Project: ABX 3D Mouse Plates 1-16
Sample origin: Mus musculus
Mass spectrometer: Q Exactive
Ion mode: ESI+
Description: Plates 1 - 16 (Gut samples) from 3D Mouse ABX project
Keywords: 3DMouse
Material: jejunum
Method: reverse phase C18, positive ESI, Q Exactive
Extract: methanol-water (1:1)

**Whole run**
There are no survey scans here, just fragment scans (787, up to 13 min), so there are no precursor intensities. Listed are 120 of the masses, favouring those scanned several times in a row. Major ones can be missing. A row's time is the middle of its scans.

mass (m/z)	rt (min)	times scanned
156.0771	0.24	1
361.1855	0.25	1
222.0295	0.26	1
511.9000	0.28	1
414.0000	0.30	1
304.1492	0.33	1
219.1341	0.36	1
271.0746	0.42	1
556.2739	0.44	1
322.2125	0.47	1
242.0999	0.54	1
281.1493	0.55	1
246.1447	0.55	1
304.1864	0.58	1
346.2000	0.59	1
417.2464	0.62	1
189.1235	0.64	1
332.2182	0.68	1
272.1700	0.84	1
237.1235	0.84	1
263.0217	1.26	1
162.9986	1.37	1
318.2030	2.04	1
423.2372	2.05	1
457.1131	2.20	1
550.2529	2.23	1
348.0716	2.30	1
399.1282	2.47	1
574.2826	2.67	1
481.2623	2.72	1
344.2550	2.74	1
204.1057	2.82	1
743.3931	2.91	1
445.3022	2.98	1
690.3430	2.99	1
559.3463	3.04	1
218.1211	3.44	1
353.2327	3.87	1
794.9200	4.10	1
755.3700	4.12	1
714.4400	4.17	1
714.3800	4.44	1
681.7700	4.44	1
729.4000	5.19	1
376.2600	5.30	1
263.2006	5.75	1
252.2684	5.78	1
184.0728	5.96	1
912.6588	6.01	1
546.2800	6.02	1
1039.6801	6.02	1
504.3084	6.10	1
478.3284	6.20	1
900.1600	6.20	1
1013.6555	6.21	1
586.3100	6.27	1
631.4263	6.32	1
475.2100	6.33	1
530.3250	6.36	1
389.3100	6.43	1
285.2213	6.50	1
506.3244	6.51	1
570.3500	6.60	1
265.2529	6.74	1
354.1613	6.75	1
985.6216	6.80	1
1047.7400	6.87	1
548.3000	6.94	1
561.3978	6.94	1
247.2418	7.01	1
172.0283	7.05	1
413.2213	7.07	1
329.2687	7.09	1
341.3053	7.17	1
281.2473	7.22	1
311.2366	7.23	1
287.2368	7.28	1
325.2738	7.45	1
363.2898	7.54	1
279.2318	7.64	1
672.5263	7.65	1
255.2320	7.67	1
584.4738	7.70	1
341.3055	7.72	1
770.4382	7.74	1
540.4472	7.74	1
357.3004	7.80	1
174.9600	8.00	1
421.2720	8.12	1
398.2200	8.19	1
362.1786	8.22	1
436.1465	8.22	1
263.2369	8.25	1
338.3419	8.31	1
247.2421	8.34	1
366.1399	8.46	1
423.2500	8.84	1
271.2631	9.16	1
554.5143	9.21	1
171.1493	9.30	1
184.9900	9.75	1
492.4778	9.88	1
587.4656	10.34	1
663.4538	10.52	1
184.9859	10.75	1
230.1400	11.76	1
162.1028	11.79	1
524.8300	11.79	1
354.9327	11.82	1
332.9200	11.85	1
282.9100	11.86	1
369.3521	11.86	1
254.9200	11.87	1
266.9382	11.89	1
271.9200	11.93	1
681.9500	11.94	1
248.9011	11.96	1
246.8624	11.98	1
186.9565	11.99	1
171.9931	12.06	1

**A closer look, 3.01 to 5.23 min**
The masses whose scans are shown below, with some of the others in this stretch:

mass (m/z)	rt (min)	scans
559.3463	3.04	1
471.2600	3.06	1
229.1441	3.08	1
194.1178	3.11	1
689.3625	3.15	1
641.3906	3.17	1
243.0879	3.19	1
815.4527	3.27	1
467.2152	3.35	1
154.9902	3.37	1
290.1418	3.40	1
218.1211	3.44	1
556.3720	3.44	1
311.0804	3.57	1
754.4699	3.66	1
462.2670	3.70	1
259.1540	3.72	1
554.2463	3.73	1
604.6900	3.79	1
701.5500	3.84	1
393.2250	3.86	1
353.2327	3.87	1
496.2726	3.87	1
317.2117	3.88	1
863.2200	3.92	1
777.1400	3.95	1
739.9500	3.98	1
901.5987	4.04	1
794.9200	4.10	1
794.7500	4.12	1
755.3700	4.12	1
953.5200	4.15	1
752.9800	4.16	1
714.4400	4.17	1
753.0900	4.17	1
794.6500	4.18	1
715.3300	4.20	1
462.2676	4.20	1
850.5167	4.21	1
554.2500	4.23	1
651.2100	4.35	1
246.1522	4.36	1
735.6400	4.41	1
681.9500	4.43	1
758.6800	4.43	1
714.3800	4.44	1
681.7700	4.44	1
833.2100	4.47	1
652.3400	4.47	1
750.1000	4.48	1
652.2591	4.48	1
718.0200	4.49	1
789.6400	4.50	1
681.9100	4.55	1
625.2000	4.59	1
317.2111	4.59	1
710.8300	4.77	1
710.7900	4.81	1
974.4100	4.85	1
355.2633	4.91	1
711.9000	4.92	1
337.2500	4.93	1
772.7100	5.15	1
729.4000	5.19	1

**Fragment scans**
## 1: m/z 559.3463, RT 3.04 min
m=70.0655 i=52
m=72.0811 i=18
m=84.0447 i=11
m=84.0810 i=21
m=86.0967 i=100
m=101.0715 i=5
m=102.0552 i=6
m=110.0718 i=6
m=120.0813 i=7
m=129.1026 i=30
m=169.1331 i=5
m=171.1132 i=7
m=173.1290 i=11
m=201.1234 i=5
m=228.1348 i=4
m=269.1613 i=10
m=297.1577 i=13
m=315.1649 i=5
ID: Likely formula C25H46N6O8 ([M+H]+, ion C25H47N6O8+). This scan alone may not settle the call.
Annotated peaks:
- 70.0655 C4H8N+
- 72.0811 C4H10N+
- 84.0447 C4H6NO+
- 84.0810 C5H10N+
- 86.0967 C5H12N+
- 101.0715 C4H9N2O+
- 102.0552 C4H8NO2+
- 110.0718 C5H8N3+
- 120.0813 C8H10N+
- 129.1026 C6H13N2O+
- 169.1331 C9H17N2O+
- 171.1132 C8H15N2O2+
- 173.1290 C8H17N2O2+
- 201.1234 C9H17N2O3+
- 269.1613 C12H21N4O3+

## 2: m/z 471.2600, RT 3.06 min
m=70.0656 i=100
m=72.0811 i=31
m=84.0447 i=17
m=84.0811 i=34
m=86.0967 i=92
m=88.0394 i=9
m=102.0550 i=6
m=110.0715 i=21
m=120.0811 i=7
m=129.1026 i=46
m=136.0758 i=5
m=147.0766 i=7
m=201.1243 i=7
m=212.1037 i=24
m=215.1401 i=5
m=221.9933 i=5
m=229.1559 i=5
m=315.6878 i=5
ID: Best ion formula, uncertain: C23H36N4NaO5+. Another ion of the same compound would help confirm this.
Annotated peaks:
- 70.0656 C4H8N+
- 72.0811 C4H10N+
- 84.0447 C4H6NO+
- 84.0811 C5H10N+
- 86.0967 C5H12N+
- 88.0394 C3H6NO2+
- 102.0550 C4H8NO2+
- 110.0715 C5H8N3+
- 120.0811 C8H10N+
- 129.1026 C6H13N2O+
- 136.0758 C8H10NO+
- 147.0766 C5H11N2O3+
- 201.1243 C9H17N2O3+
- 212.1037 C9H14N3O3+

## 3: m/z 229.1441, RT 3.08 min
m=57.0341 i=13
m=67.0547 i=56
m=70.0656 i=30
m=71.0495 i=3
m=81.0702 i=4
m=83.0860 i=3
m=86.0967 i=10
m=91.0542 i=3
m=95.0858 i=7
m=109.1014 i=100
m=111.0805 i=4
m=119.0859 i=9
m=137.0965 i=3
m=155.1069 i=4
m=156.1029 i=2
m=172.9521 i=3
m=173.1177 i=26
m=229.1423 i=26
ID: Low-mass fragments fit 173.1177 C9H17O3+, 109.1014 C8H13+, 95.0858 C7H11+, 86.0967 C5H12N+, 70.0656 C4H8N+, 67.0547 C5H7+, 57.0341 C3H5O+. No formula scored well. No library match.

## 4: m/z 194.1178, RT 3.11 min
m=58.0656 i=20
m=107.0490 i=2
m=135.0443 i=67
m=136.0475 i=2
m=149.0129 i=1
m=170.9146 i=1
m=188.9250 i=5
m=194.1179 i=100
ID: [M]+ of C11H16NO2; best candidate, uncertain: (4-carboxyphenyl)methyl-trimethylazanium, C[N+](C)(C)Cc1ccc(C(=O)O)cc1.
Chance of each structure for C11H16NO2 [M]+:
- (4-carboxyphenyl)methyl-trimethylazanium, C[N+](C)(C)Cc1ccc(C(=O)O)cc1: 0.58
- (3-carboxyphenyl)methyl-trimethylazanium, C[N+](C)(C)Cc1cccc(C(=O)O)c1: 0.06
- not listed: 0.36
Annotated peaks:
- 58.0656 C3H8N+
- 135.0443 C8H7O2+
- 194.1179 C11H16NO2+ precursor

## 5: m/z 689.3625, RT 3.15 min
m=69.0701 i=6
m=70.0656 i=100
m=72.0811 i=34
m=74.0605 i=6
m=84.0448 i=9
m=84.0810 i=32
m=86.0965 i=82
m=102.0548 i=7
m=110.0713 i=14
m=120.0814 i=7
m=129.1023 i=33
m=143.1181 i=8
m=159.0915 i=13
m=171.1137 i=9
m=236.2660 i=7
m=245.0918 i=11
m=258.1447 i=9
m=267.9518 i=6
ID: Low-mass fragments fit 159.0915 C10H11N2+, 143.1181 C7H15N2O+, 129.1023 C6H13N2O+, 120.0814 C8H10N+, 110.0713 C5H8N3+, 102.0548 C4H8NO2+, 86.0965 C5H12N+, 84.0810 C5H10N+, 84.0448 C4H6NO+, 74.0605 C3H8NO+, 72.0811 C4H10N+, 70.0656 C4H8N+, 69.0701 C5H9+. No formula scored well. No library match.

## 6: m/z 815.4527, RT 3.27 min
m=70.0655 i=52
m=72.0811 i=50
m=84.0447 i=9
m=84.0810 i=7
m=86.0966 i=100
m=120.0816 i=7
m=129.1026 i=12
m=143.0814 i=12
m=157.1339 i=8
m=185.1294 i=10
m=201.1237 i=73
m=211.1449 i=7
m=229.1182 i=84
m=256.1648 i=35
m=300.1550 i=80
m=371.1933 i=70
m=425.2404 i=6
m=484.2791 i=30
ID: Low-mass fragments fit 157.1339 C8H17N2O+, 143.0814 C6H11N2O2+, 129.1026 C6H13N2O+, 120.0816 C8H10N+, 86.0966 C5H12N+, 84.0810 C5H10N+, 84.0447 C4H6NO+, 72.0811 C4H10N+, 70.0655 C4H8N+. No formula scored well. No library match.

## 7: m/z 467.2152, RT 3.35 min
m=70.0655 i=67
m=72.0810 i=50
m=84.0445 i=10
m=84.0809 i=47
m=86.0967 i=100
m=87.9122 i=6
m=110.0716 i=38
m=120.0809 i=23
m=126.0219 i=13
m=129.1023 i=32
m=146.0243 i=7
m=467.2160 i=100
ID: [M+Na]+ of C24H32N2O6; best candidate, uncertain: JBIR-94, COc1cc(CCC(=O)NCCCCNC(=O)CCc2ccc(O)c(OC)c2)ccc1O. Likely class: Phenols. Another ion of the same compound would help confirm this.
Annotated peaks:
- 70.0655 C4H8N+
- 72.0810 C4H10N+
- 84.0445 C4H6NO+
- 84.0809 C5H10N+
- 86.0967 C5H12N+
- 120.0809 C8H10N+
- 129.1023 C6H13N2O+
- 467.2160 C24H32N2NaO6+ precursor

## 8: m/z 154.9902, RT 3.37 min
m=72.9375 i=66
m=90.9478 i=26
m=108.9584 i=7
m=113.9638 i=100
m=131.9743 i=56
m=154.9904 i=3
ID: Likely inorganic or metal-containing ion.

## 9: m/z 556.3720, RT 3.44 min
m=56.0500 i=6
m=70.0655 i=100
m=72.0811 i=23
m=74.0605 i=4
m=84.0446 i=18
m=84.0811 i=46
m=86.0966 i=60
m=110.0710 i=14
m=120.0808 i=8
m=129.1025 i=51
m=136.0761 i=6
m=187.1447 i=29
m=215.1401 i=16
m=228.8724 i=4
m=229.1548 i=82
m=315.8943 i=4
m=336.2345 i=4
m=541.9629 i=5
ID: Likely formula C27H49N5O7 ([M+H]+, ion C27H50N5O7+).
Annotated peaks:
- 56.0500 C3H6N+
- 70.0655 C4H8N+
- 72.0811 C4H10N+
- 74.0605 C3H8NO+
- 84.0446 C4H6NO+
- 84.0811 C5H10N+
- 86.0966 C5H12N+
- 110.0710 C5H8N3+
- 120.0808 C8H10N+
- 129.1025 C6H13N2O+
- 136.0761 C8H10NO+
- 187.1447 C9H19N2O2+
- 215.1401 C10H19N2O3+
- 229.1548 C11H21N2O3+

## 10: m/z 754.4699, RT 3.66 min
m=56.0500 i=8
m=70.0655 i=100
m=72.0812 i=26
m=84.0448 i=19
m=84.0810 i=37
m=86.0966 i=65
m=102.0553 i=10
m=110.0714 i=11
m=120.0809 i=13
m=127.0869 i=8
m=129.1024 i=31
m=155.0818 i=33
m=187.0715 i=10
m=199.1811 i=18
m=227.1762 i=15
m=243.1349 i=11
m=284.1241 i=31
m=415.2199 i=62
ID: Likely formula C36H63N7O10 ([M+H]+, ion C36H64N7O10+).
Annotated peaks:
- 56.0500 C3H6N+
- 70.0655 C4H8N+
- 72.0812 C4H10N+
- 84.0448 C4H6NO+
- 84.0810 C5H10N+
- 86.0966 C5H12N+
- 102.0553 C4H8NO2+
- 110.0714 C5H8N3+
- 120.0809 C8H10N+
- 127.0869 C6H11N2O+
- 129.1024 C6H13N2O+
- 155.0818 C7H11N2O2+
- 187.0715 C7H11N2O4+
- 199.1811 C11H23N2O+
- 227.1762 C12H23N2O2+
- 284.1241 C12H18N3O5+
- 415.2199 C18H31N4O7+

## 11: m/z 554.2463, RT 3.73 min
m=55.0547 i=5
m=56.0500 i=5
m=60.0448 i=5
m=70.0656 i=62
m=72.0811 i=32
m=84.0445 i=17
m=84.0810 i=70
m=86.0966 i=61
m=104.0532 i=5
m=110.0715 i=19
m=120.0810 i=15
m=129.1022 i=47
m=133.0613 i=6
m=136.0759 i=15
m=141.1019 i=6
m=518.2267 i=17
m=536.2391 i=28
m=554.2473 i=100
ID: Losses from the precursor: 2 H2O to 518.2267. Low-mass fragments fit 136.0759 C8H10NO+, 120.0810 C8H10N+, 110.0715 C5H8N3+, 86.0966 C5H12N+, 84.0810 C5H10N+, 84.0445 C4H6NO+, 72.0811 C4H10N+, 70.0656 C4H8N+, 60.0448 C2H6NO+, 56.0500 C3H6N+, 55.0547 C4H7+. Tentative formulas, best first: C27H37N3NaO8+ 0.12. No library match.

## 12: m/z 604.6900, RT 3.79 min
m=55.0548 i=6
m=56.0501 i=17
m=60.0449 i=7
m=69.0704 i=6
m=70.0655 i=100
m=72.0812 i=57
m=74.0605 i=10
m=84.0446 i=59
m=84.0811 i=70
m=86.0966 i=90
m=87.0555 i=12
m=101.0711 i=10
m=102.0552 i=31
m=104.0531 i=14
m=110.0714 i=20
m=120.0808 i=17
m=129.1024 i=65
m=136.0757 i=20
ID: Low-mass fragments fit 129.1024 C6H13N2O+, 120.0808 C8H10N+, 110.0714 C5H8N3+, 102.0552 C4H8NO2+, 101.0711 C4H9N2O+, 87.0555 C3H7N2O+, 86.0966 C5H12N+, 84.0811 C5H10N+, 84.0446 C4H6NO+, 74.0605 C3H8NO+, 72.0812 C4H10N+, 70.0655 C4H8N+, 69.0704 C5H9+, 60.0449 C2H6NO+, 56.0501 C3H6N+, 55.0548 C4H7+. No formula scored well. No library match.

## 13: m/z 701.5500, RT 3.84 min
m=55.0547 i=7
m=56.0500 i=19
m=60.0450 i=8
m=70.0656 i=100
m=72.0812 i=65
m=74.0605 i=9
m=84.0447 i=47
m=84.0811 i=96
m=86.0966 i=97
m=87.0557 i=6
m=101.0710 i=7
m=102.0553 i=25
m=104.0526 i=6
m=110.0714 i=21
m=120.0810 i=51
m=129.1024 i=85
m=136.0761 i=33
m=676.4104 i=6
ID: Low-mass fragments fit 136.0761 C8H10NO+, 129.1024 C6H13N2O+, 120.0810 C8H10N+, 110.0714 C5H8N3+, 102.0553 C4H8NO2+, 101.0710 C4H9N2O+, 87.0557 C3H7N2O+, 86.0966 C5H12N+, 84.0811 C5H10N+, 84.0447 C4H6NO+, 74.0605 C3H8NO+, 72.0812 C4H10N+, 70.0656 C4H8N+, 60.0450 C2H6NO+, 56.0500 C3H6N+, 55.0547 C4H7+. No formula scored well. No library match.

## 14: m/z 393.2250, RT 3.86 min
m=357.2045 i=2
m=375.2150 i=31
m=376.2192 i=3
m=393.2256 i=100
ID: [M+Na]+ of C20H34O6; best candidate, uncertain: 6-keto-PGF1a, CCCCCC(O)C=CC1C(O)CC(O)C1CC(=O)CCCCC(=O)O. Likely class: Fatty Acyls.
Chance of each structure for C20H34O6 [M+Na]+:
- 6-keto-PGF1a, CCCCCC(O)C=CC1C(O)CC(O)C1CC(=O)CCCCC(=O)O: 0.65
- TXB2, CCCCCC(O)C=CC1OC(O)CC(O)C1CC=CCCCC(=O)O: 0.12
- 19R-Hydroxy-PGE1, CC(O)CCCC(O)C=CC1C(O)CC(=O)C1CCCCCCC(=O)O: 0.06
- not listed: 0.17
Annotated peaks:
- 375.2150 C20H32NaO5+
- 393.2256 C20H34NaO6+ precursor

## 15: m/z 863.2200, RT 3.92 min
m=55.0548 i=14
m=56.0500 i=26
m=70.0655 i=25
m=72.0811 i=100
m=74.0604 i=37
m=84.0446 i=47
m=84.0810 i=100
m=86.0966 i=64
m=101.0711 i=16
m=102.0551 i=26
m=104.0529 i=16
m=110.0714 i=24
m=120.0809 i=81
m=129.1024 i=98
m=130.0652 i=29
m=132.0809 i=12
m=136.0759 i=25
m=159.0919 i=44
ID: Low-mass fragments fit 159.0919 C10H11N2+, 136.0759 C8H10NO+, 132.0809 C9H10N+, 130.0652 C9H8N+, 129.1024 C6H13N2O+, 120.0809 C8H10N+, 110.0714 C5H8N3+, 102.0551 C4H8NO2+, 101.0711 C4H9N2O+, 86.0966 C5H12N+, 84.0810 C5H10N+, 84.0446 C4H6NO+, 74.0604 C3H8NO+, 72.0811 C4H10N+, 70.0655 C4H8N+, 56.0500 C3H6N+, 55.0548 C4H7+. No formula scored well. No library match.

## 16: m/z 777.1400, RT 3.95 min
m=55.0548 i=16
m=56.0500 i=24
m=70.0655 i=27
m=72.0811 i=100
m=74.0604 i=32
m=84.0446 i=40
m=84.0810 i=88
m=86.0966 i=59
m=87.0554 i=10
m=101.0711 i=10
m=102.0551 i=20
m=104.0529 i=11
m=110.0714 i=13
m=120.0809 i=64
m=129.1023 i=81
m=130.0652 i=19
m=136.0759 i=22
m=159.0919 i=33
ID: Low-mass fragments fit 159.0919 C10H11N2+, 136.0759 C8H10NO+, 130.0652 C9H8N+, 129.1023 C6H13N2O+, 120.0809 C8H10N+, 110.0714 C5H8N3+, 102.0551 C4H8NO2+, 101.0711 C4H9N2O+, 87.0554 C3H7N2O+, 86.0966 C5H12N+, 84.0810 C5H10N+, 84.0446 C4H6NO+, 74.0604 C3H8NO+, 72.0811 C4H10N+, 70.0655 C4H8N+, 56.0500 C3H6N+, 55.0548 C4H7+. No formula scored well. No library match.

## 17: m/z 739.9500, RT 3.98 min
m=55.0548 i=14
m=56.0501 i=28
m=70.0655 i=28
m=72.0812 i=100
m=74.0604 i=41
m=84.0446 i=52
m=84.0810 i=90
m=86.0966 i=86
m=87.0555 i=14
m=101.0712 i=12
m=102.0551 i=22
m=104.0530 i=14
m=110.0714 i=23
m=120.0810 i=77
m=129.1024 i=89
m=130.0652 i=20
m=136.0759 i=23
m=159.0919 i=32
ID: Low-mass fragments fit 159.0919 C10H11N2+, 136.0759 C8H10NO+, 130.0652 C9H8N+, 129.1024 C6H13N2O+, 120.0810 C8H10N+, 110.0714 C5H8N3+, 102.0551 C4H8NO2+, 101.0712 C4H9N2O+, 87.0555 C3H7N2O+, 86.0966 C5H12N+, 84.0810 C5H10N+, 84.0446 C4H6NO+, 74.0604 C3H8NO+, 72.0812 C4H10N+, 70.0655 C4H8N+, 56.0501 C3H6N+, 55.0548 C4H7+. No formula scored well. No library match.

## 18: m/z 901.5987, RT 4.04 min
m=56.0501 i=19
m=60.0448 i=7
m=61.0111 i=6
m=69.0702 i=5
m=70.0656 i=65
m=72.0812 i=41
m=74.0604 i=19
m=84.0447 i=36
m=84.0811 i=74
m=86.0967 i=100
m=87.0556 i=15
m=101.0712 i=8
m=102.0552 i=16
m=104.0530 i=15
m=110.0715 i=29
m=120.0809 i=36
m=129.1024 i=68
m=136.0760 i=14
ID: Low-mass fragments fit 136.0760 C8H10NO+, 129.1024 C6H13N2O+, 120.0809 C8H10N+, 110.0715 C5H8N3+, 102.0552 C4H8NO2+, 101.0712 C4H9N2O+, 87.0556 C3H7N2O+, 86.0967 C5H12N+, 84.0811 C5H10N+, 84.0447 C4H6NO+, 74.0604 C3H8NO+, 72.0812 C4H10N+, 70.0656 C4H8N+, 60.0448 C2H6NO+, 56.0501 C3H6N+. No formula scored well. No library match.

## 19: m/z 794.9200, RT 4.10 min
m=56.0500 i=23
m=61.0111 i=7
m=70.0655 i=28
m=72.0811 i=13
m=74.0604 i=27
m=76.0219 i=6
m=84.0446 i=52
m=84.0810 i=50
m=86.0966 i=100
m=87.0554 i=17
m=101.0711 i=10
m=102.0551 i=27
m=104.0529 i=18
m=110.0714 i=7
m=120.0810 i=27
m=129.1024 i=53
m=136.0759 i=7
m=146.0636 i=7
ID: Low-mass fragments fit 136.0759 C8H10NO+, 129.1024 C6H13N2O+, 120.0810 C8H10N+, 110.0714 C5H8N3+, 102.0551 C4H8NO2+, 101.0711 C4H9N2O+, 87.0554 C3H7N2O+, 86.0966 C5H12N+, 84.0810 C5H10N+, 84.0446 C4H6NO+, 74.0604 C3H8NO+, 72.0811 C4H10N+, 70.0655 C4H8N+, 56.0500 C3H6N+. No formula scored well. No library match.

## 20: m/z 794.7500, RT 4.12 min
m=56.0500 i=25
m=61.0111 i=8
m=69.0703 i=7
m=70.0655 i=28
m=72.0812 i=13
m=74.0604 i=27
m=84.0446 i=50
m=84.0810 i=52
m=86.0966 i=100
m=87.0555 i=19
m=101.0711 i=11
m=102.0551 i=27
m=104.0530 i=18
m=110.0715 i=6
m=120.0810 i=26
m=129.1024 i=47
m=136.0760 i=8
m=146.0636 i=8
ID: Low-mass fragments fit 136.0760 C8H10NO+, 129.1024 C6H13N2O+, 120.0810 C8H10N+, 110.0715 C5H8N3+, 102.0551 C4H8NO2+, 101.0711 C4H9N2O+, 87.0555 C3H7N2O+, 86.0966 C5H12N+, 84.0810 C5H10N+, 84.0446 C4H6NO+, 74.0604 C3H8NO+, 72.0812 C4H10N+, 70.0655 C4H8N+, 69.0703 C5H9+, 56.0500 C3H6N+. No formula scored well. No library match.

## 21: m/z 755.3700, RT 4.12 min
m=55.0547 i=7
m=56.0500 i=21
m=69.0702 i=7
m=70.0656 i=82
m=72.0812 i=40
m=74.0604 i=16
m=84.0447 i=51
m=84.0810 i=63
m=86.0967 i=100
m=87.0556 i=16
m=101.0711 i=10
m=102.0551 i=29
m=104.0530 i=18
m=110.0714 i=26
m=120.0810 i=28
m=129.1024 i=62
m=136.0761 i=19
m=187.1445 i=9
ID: Best ion formula, uncertain: C34H55N6O11S+.
Annotated peaks:
- 55.0547 C4H7+
- 56.0500 C3H6N+
- 69.0702 C5H9+
- 70.0656 C4H8N+
- 72.0812 C4H10N+
- 74.0604 C3H8NO+
- 84.0447 C4H6NO+
- 84.0810 C5H10N+
- 86.0967 C5H12N+
- 87.0556 C3H7N2O+
- 101.0711 C4H9N2O+
- 102.0551 C4H8NO2+
- 104.0530 C4H10NS+
- 110.0714 C5H8N3+
- 120.0810 C8H10N+
- 129.1024 C6H13N2O+
- 136.0761 C8H10NO+
- 187.1445 C9H19N2O2+

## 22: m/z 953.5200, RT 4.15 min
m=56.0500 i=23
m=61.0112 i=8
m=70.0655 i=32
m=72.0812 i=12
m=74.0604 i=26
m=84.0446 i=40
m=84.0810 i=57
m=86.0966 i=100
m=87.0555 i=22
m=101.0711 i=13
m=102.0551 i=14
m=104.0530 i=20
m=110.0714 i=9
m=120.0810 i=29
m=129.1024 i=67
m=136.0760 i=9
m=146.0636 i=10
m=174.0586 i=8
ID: Low-mass fragments fit 136.0760 C8H10NO+, 129.1024 C6H13N2O+, 120.0810 C8H10N+, 110.0714 C5H8N3+, 102.0551 C4H8NO2+, 101.0711 C4H9N2O+, 87.0555 C3H7N2O+, 86.0966 C5H12N+, 84.0810 C5H10N+, 84.0446 C4H6NO+, 74.0604 C3H8NO+, 72.0812 C4H10N+, 70.0655 C4H8N+, 56.0500 C3H6N+. No formula scored well. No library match.

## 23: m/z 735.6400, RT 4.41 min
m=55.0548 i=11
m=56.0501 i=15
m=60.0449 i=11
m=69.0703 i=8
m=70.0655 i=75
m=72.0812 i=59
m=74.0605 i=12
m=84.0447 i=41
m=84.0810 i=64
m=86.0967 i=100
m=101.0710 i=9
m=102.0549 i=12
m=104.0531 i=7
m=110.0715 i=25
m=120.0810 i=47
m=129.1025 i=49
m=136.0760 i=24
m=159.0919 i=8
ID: Low-mass fragments fit 159.0919 C10H11N2+, 136.0760 C8H10NO+, 129.1025 C6H13N2O+, 120.0810 C8H10N+, 110.0715 C5H8N3+, 102.0549 C4H8NO2+, 101.0710 C4H9N2O+, 86.0967 C5H12N+, 84.0810 C5H10N+, 84.0447 C4H6NO+, 74.0605 C3H8NO+, 72.0812 C4H10N+, 70.0655 C4H8N+, 69.0703 C5H9+, 60.0449 C2H6NO+, 56.0501 C3H6N+, 55.0548 C4H7+. Tentative formulas, best first: C48H83N2O3+ 0.22. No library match.

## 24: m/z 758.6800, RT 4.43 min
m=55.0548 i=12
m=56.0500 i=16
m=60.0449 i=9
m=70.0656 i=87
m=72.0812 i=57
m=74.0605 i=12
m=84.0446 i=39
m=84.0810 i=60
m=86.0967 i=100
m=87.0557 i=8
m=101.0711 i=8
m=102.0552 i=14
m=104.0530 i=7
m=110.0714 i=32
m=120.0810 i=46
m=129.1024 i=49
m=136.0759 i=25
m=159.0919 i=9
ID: Low-mass fragments fit 159.0919 C10H11N2+, 136.0759 C8H10NO+, 129.1024 C6H13N2O+, 120.0810 C8H10N+, 110.0714 C5H8N3+, 102.0552 C4H8NO2+, 101.0711 C4H9N2O+, 87.0557 C3H7N2O+, 86.0967 C5H12N+, 84.0810 C5H10N+, 84.0446 C4H6NO+, 74.0605 C3H8NO+, 72.0812 C4H10N+, 70.0656 C4H8N+, 60.0449 C2H6NO+, 56.0500 C3H6N+, 55.0548 C4H7+. Tentative formulas, best first: C44H92N3O4S+ 0.20. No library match.

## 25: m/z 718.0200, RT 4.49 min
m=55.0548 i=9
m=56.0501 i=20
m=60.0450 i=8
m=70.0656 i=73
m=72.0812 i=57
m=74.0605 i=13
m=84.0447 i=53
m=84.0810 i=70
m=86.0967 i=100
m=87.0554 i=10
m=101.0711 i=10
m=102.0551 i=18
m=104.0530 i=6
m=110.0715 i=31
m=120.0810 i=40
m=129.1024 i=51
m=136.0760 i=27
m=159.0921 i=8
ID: Low-mass fragments fit 159.0921 C10H11N2+, 136.0760 C8H10NO+, 129.1024 C6H13N2O+, 120.0810 C8H10N+, 110.0715 C5H8N3+, 102.0551 C4H8NO2+, 101.0711 C4H9N2O+, 87.0554 C3H7N2O+, 86.0967 C5H12N+, 84.0810 C5H10N+, 84.0447 C4H6NO+, 74.0605 C3H8NO+, 72.0812 C4H10N+, 70.0656 C4H8N+, 60.0450 C2H6NO+, 56.0501 C3H6N+, 55.0548 C4H7+. No formula scored well. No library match.

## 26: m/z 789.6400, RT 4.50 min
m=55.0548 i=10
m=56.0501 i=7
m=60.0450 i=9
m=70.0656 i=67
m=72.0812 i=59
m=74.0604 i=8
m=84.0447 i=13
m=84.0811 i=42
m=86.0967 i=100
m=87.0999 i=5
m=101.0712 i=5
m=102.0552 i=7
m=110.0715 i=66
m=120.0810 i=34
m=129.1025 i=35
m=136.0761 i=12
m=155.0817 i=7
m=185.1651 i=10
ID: Low-mass fragments fit 155.0817 C7H11N2O2+, 136.0761 C8H10NO+, 129.1025 C6H13N2O+, 120.0810 C8H10N+, 110.0715 C5H8N3+, 102.0552 C4H8NO2+, 101.0712 C4H9N2O+, 86.0967 C5H12N+, 84.0811 C5H10N+, 84.0447 C4H6NO+, 74.0604 C3H8NO+, 72.0812 C4H10N+, 70.0656 C4H8N+, 60.0450 C2H6NO+, 56.0501 C3H6N+, 55.0548 C4H7+. No formula scored well. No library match.

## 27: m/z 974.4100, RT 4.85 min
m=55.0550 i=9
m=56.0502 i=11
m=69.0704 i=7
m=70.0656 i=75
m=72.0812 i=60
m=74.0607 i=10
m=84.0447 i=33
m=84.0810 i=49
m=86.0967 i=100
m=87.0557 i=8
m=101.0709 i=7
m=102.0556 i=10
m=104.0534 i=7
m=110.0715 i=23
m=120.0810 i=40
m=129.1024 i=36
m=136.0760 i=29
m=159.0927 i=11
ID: Low-mass fragments fit 136.0760 C8H10NO+, 129.1024 C6H13N2O+, 120.0810 C8H10N+, 110.0715 C5H8N3+, 102.0556 C4H8NO2+, 101.0709 C4H9N2O+, 87.0557 C3H7N2O+, 86.0967 C5H12N+, 84.0810 C5H10N+, 84.0447 C4H6NO+, 74.0607 C3H8NO+, 72.0812 C4H10N+, 70.0656 C4H8N+, 69.0704 C5H9+, 56.0502 C3H6N+, 55.0550 C4H7+. No formula scored well. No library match.

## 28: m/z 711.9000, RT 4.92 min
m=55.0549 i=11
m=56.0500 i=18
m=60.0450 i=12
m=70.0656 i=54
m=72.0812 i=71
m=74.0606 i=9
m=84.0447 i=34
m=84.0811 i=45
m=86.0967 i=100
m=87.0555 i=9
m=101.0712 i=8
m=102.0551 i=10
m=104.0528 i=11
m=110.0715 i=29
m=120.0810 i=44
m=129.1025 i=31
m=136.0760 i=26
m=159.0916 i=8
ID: Low-mass fragments fit 159.0916 C10H11N2+, 136.0760 C8H10NO+, 129.1025 C6H13N2O+, 120.0810 C8H10N+, 110.0715 C5H8N3+, 102.0551 C4H8NO2+, 101.0712 C4H9N2O+, 87.0555 C3H7N2O+, 86.0967 C5H12N+, 84.0811 C5H10N+, 84.0447 C4H6NO+, 74.0606 C3H8NO+, 72.0812 C4H10N+, 70.0656 C4H8N+, 60.0450 C2H6NO+, 56.0500 C3H6N+, 55.0549 C4H7+. No formula scored well. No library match.

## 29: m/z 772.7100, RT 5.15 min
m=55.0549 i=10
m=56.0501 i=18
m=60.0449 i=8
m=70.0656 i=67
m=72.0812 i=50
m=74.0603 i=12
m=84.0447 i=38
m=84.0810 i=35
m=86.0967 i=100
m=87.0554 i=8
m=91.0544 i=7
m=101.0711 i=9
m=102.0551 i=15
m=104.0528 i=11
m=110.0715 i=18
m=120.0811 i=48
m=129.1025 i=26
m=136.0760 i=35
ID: Low-mass fragments fit 136.0760 C8H10NO+, 129.1025 C6H13N2O+, 120.0811 C8H10N+, 110.0715 C5H8N3+, 102.0551 C4H8NO2+, 101.0711 C4H9N2O+, 91.0544 C7H7+, 87.0554 C3H7N2O+, 86.0967 C5H12N+, 84.0810 C5H10N+, 84.0447 C4H6NO+, 74.0603 C3H8NO+, 72.0812 C4H10N+, 70.0656 C4H8N+, 60.0449 C2H6NO+, 56.0501 C3H6N+, 55.0549 C4H7+. No formula scored well. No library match.

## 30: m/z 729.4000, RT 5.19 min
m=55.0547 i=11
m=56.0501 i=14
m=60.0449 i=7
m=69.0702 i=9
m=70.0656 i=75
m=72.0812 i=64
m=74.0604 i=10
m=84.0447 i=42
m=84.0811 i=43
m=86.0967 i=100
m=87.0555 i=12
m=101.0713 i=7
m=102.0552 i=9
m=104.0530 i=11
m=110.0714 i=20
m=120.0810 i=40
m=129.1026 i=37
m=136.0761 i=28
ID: Low-mass fragments fit 136.0761 C8H10NO+, 129.1026 C6H13N2O+, 120.0810 C8H10N+, 110.0714 C5H8N3+, 102.0552 C4H8NO2+, 101.0713 C4H9N2O+, 87.0555 C3H7N2O+, 86.0967 C5H12N+, 84.0811 C5H10N+, 84.0447 C4H6NO+, 74.0604 C3H8NO+, 72.0812 C4H10N+, 70.0656 C4H8N+, 69.0702 C5H9+, 60.0449 C2H6NO+, 56.0501 C3H6N+, 55.0547 C4H7+. No formula scored well. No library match.

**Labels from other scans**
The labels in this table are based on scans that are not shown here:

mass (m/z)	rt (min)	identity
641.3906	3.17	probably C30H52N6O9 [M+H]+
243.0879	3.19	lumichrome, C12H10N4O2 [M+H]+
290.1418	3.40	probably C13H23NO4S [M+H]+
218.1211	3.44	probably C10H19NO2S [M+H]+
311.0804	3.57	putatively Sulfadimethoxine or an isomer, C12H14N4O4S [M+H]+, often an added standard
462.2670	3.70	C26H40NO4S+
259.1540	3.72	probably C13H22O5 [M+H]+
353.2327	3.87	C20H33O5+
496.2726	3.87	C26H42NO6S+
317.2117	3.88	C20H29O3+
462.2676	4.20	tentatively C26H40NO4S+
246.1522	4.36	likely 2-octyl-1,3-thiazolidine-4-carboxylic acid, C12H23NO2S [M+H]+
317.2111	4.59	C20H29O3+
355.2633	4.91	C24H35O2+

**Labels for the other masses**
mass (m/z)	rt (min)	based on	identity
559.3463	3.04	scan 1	probably C25H46N6O8 [M+H]+
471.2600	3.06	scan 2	tentatively C23H36N4NaO5+
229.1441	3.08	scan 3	unknown
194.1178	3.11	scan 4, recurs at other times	tentatively (4-carboxyphenyl)methyl-trimethylazanium, C11H16NO2 [M]+, usually a lab contaminant (perhaps background, or a peak's tail)
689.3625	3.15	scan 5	unknown
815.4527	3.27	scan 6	unknown
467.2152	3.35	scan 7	tentatively JBIR-94, C24H32N2O6 [M+Na]+
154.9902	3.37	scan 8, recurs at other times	probably an inorganic or metal-containing ion (perhaps background, or a peak's tail)
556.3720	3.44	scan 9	probably C27H49N5O7 [M+H]+
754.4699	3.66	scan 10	probably C36H63N7O10 [M+H]+
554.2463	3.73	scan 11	unknown
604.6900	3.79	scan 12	unknown
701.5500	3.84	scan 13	unknown
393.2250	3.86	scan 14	tentatively 6-keto-PGF1a, C20H34O6 [M+Na]+
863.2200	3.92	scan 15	unknown
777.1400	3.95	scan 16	unknown
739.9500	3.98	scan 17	unknown
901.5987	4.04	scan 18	unknown
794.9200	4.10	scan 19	unknown
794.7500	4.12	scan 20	unknown
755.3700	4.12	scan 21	tentatively C34H55N6O11S+
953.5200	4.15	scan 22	unknown
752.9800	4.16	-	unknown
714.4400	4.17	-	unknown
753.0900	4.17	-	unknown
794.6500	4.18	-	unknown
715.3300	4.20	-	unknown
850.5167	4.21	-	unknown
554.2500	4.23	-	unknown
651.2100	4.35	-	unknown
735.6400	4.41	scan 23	unknown
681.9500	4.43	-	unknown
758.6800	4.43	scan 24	unknown
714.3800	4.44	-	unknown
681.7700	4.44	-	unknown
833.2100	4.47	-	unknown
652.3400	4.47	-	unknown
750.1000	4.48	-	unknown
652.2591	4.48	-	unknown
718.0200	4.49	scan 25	unknown
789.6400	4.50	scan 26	unknown
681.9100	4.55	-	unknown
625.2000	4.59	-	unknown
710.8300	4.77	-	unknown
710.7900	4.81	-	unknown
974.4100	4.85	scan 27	unknown
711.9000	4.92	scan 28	unknown
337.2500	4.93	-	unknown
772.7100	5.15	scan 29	unknown
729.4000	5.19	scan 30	unknown